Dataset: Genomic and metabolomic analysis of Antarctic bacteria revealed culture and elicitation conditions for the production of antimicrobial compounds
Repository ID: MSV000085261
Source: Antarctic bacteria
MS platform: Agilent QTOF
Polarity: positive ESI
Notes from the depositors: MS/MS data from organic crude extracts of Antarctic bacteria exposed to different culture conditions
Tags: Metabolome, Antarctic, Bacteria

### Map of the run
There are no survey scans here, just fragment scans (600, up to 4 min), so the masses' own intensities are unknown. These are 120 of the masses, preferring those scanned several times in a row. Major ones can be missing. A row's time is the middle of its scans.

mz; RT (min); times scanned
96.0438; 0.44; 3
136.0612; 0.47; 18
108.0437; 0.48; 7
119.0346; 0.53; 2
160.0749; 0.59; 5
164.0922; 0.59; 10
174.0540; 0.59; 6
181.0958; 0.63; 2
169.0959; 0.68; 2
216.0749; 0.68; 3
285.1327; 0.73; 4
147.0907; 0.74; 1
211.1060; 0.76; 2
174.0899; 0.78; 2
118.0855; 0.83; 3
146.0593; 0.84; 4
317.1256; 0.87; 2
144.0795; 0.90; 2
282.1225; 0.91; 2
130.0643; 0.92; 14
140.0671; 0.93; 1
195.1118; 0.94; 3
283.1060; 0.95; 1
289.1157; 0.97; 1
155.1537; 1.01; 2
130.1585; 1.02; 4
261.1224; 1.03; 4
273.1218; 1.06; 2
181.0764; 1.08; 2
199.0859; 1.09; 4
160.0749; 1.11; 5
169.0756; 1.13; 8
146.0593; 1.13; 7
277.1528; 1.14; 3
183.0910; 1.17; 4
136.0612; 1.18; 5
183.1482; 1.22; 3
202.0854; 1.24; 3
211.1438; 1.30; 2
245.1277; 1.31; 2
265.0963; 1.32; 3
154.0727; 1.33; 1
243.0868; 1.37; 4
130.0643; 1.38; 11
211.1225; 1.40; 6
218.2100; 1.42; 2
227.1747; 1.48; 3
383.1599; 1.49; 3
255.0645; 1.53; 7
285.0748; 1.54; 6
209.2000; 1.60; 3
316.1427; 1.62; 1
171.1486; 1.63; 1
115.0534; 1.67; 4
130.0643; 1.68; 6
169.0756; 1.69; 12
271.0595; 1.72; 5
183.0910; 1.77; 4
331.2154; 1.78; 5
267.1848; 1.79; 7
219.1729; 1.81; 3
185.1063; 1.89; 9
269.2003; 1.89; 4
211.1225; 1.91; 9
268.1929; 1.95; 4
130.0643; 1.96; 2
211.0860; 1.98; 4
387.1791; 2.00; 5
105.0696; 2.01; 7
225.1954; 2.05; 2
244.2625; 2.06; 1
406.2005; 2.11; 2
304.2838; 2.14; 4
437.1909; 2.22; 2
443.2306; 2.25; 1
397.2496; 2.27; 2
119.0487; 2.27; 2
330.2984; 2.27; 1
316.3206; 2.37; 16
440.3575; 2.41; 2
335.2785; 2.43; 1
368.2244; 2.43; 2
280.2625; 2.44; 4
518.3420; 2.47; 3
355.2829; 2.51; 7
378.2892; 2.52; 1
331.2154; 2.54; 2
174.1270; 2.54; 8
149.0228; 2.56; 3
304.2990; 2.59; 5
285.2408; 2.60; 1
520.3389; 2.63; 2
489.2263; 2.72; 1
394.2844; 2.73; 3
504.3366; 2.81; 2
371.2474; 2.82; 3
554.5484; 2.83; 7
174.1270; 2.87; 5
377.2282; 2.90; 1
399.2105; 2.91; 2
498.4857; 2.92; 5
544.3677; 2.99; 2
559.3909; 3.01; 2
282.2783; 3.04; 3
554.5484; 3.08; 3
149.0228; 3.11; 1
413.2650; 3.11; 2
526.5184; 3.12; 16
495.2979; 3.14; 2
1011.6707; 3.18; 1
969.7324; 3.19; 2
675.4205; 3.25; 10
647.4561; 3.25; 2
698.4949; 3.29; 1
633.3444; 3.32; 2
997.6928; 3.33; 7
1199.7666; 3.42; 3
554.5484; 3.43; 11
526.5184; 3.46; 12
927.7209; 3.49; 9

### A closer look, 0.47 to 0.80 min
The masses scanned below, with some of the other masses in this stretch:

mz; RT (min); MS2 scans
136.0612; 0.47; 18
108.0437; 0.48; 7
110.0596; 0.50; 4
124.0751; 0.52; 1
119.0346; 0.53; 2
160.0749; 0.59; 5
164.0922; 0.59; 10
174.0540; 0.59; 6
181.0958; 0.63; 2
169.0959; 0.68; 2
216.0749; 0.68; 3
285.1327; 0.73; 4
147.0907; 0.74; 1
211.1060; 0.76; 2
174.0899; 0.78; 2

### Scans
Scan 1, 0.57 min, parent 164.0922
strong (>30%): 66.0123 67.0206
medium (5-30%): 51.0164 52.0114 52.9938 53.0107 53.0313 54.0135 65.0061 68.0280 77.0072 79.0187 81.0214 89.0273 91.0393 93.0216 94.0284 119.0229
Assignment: The ion is C7H10N5+. A better scan would help confirm this. Much of the strong signal is not assigned to this ion.

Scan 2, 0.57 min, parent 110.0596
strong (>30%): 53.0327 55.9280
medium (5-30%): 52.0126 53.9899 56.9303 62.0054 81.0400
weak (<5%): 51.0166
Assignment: The ion is C6H8NO+. Much of the strong signal is not assigned to this ion.

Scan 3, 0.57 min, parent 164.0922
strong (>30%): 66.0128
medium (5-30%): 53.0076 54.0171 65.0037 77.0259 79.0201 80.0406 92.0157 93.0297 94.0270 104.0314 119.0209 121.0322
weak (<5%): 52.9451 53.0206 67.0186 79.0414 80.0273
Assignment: The ion is C7H10N5+. A better scan would help confirm this. Much of the strong signal is not assigned to this ion.

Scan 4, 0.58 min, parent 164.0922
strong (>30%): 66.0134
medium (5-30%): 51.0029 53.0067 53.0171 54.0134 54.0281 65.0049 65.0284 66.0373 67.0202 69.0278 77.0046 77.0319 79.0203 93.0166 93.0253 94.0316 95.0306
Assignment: The ion is C7H10N5+. A better scan would help confirm this. Much of the strong signal is not assigned to this ion.

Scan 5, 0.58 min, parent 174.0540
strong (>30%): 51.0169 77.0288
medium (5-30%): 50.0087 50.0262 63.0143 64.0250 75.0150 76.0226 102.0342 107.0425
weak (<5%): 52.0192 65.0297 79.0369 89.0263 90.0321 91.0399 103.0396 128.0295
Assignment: The ion is C10H8NO2+. A better scan would help confirm this. Much of the strong signal is not assigned to this ion.

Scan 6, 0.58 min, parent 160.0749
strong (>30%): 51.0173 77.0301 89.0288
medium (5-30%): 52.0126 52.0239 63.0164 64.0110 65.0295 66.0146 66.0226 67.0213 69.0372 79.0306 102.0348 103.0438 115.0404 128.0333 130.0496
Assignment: Best ion formula, uncertain: C10H10NO+. Much of the strong signal is not assigned to this ion.

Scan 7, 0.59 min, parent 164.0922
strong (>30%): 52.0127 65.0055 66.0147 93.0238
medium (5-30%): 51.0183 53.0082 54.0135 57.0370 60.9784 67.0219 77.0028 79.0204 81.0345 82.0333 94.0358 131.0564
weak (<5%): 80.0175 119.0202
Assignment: Best ion formula, uncertain: C7H10N5+. A better scan would help confirm this. Much of the strong signal is not assigned to this ion.

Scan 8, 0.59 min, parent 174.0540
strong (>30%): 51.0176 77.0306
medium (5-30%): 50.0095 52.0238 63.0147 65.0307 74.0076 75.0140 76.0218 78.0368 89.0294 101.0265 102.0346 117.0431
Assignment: The ion is C10H8NO2+. A better scan would help confirm this. Much of the strong signal is not assigned to this ion.

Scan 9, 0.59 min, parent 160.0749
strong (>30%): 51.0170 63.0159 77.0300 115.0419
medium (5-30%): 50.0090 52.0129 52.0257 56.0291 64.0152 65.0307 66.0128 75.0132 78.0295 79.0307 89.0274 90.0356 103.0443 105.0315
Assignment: Best ion formula, uncertain: C10H10NO+. Much of the strong signal is not assigned to this ion.

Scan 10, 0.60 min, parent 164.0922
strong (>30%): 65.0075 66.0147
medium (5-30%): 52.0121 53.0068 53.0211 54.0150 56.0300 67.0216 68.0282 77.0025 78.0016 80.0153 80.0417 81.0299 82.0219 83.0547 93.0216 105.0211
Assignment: Best ion formula, uncertain: C7H10N5+. A better scan would help confirm this. Much of the strong signal is not assigned to this ion.

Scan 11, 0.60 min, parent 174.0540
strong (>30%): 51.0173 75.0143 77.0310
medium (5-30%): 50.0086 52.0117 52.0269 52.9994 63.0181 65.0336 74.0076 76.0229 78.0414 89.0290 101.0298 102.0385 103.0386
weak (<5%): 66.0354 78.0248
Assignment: The ion is C10H8NO2+. A better scan would help confirm this. Much of the strong signal is not assigned to this ion.

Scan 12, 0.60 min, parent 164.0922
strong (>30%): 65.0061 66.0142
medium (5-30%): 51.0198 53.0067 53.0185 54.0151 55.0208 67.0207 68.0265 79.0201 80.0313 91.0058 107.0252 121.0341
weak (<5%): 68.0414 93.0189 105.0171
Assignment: Best ion formula, uncertain: C7H10N5+. A better scan would help confirm this. Much of the strong signal is not assigned to this ion.

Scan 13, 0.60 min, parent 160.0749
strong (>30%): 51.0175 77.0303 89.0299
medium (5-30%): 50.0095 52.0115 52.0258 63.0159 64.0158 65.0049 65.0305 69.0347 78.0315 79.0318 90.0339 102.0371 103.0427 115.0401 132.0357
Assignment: Best ion formula, uncertain: C10H10NO+. Much of the strong signal is not assigned to this ion.

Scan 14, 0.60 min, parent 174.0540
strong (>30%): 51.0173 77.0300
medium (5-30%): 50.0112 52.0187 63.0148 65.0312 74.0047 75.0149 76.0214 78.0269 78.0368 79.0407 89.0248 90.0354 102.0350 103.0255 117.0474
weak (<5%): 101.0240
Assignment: The ion is C10H8NO2+. A better scan would help confirm this. Much of the strong signal is not assigned to this ion.

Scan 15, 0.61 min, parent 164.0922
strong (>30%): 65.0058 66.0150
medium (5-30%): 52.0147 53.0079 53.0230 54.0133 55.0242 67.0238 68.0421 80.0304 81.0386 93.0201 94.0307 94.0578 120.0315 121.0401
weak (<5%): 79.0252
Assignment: The ion is C7H10N5+. A better scan would help confirm this. Much of the strong signal is not assigned to this ion.

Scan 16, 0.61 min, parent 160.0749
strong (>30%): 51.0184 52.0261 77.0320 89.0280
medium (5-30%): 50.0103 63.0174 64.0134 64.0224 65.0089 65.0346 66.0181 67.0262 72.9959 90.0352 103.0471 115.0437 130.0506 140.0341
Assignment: Best ion formula, uncertain: C10H10NO+. Much of the strong signal is not assigned to this ion.

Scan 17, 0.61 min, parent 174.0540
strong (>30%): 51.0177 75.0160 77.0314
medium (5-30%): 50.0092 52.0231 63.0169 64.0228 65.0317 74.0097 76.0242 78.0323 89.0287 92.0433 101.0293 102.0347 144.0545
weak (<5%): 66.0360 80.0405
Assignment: The ion is C10H8NO2+. A better scan would help confirm this. Much of the strong signal is not assigned to this ion.

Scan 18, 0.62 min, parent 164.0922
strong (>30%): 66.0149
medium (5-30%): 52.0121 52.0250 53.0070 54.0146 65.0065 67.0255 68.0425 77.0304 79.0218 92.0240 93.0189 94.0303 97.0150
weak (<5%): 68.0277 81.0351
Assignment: The ion is C7H10N5+. A better scan would help confirm this. Much of the strong signal is not assigned to this ion.

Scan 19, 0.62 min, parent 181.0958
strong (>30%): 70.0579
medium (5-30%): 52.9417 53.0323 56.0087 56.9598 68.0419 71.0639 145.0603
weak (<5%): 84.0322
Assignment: Best ion formula, uncertain: C9H13N2O2+. A better scan would help confirm this. Much of the strong signal is not assigned to this ion.

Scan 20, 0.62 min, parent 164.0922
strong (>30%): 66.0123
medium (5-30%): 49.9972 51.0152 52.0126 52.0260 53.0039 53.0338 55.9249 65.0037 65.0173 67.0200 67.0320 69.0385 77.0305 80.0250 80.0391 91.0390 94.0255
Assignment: The ion is C7H10N5+. A better scan would help confirm this. Much of the strong signal is not assigned to this ion.

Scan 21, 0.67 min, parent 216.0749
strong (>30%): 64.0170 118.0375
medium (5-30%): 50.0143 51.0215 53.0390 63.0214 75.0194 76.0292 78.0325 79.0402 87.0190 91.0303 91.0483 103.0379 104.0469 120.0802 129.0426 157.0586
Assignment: Ion C11H10N3O2+, likely [M+H]+ of C11H9N3O2; structure open. A better scan would help confirm this.
Assigned peaks: m/z 120.0802 C8H10N+ (loss of C3N2O2); m/z 91.0303 C5H3N2+ (loss of C6H7NO2); m/z 87.0190 C2H3N2O2+ (loss of C9H7N); m/z 78.0325 C5H4N+ (loss of C6H6N2O2); m/z 64.0170 C4H2N+ (loss of C7H8N2O2); m/z 63.0214 C5H3+ (loss of C6H7N3O2); m/z 53.0390 C4H5+ (loss of C7H5N3O2); m/z 51.0215 C4H3+ (loss of C7H7N3O2)

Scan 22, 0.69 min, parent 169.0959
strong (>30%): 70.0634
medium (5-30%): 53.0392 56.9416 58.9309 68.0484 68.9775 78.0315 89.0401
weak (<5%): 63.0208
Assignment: Ion C8H13N2O2+, likely [M+H]+ of C8H12N2O2; structure open.
Assigned peaks: m/z 70.0634 C4H8N+ (loss of C4H5NO2); m/z 68.0484 C4H6N+ (loss of C4H7NO2); m/z 53.0392 C4H5+ (loss of C4H8N2O2)

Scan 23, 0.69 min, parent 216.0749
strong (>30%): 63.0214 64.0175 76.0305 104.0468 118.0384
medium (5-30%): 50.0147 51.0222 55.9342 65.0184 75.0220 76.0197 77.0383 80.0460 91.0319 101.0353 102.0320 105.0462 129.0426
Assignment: Ion C11H10N3O2+, likely [M+H]+ of C11H9N3O2; structure open. A better scan would help confirm this.
Assigned peaks: m/z 118.0384 C6H4N3+ (loss of C5H6O2); m/z 102.0320 C7H4N+ (loss of C4H6N2O2); m/z 101.0353 C3H5N2O2+ (loss of C8H5N); m/z 77.0383 C6H5+ (loss of C5H5N3O2); m/z 64.0175 C4H2N+ (loss of C7H8N2O2); m/z 63.0214 C5H3+ (loss of C6H7N3O2); m/z 51.0222 C4H3+ (loss of C7H7N3O2)

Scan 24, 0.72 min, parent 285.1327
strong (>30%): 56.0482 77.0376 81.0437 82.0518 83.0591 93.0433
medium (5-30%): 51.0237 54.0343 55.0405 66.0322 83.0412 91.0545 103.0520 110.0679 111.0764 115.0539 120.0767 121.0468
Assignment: By mass alone: 91.0545 C7H7+, 56.0482 C3H6N+, 54.0343 C3H4N+, 51.0237 C4H3+. Possible markers: 91.0545 (benzyl or tropylium). Formula candidates: C15H17N4O2+, score 0.34. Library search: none.

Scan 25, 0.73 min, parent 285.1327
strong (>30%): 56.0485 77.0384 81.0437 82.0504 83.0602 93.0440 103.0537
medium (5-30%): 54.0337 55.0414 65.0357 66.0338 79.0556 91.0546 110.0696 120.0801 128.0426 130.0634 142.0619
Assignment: By mass alone: 91.0546 C7H7+, 83.0602 C4H7N2+, 79.0556 C6H7+, 77.0384 C6H5+, 66.0338 C4H4N+, 56.0485 C3H6N+, 54.0337 C3H4N+. Possible markers: 91.0546 (benzyl or tropylium). No formula scored well. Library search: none.

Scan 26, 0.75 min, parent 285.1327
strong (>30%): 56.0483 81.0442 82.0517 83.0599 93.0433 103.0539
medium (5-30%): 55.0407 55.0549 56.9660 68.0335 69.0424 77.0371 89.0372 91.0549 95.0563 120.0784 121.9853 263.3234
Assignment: By mass alone: 56.0483 C3H6N+, 55.0549 C4H7+. No formula scored well. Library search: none.

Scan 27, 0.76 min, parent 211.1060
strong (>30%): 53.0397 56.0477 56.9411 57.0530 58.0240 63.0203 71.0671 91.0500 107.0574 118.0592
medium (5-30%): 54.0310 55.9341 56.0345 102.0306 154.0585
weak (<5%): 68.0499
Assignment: Best ion formula, uncertain: C10H15N2O3+. A better scan would help confirm this. Much of the strong signal is not assigned to this ion.

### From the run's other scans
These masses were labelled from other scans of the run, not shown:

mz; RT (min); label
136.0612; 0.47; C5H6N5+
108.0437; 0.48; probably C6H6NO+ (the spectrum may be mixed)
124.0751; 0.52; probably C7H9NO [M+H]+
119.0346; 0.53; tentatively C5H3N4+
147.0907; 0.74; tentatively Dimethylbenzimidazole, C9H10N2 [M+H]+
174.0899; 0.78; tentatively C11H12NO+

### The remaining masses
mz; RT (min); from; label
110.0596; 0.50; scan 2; probably C6H8NO+ (the spectrum may be mixed)
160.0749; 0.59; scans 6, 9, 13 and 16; tentatively C10H10NO+ (the spectrum may be mixed)
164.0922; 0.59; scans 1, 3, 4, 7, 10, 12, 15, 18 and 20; probably C7H10N5+ (the spectrum may be mixed)
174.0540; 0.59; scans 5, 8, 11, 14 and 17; probably C10H8NO2+ (the spectrum may be mixed)
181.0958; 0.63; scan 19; tentatively C9H13N2O2+ (the spectrum may be mixed)
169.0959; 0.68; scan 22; probably C8H12N2O2 [M+H]+
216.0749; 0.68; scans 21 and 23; probably C11H9N3O2 [M+H]+
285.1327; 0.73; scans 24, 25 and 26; no label
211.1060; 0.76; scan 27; tentatively C10H15N2O3+ (the spectrum may be mixed)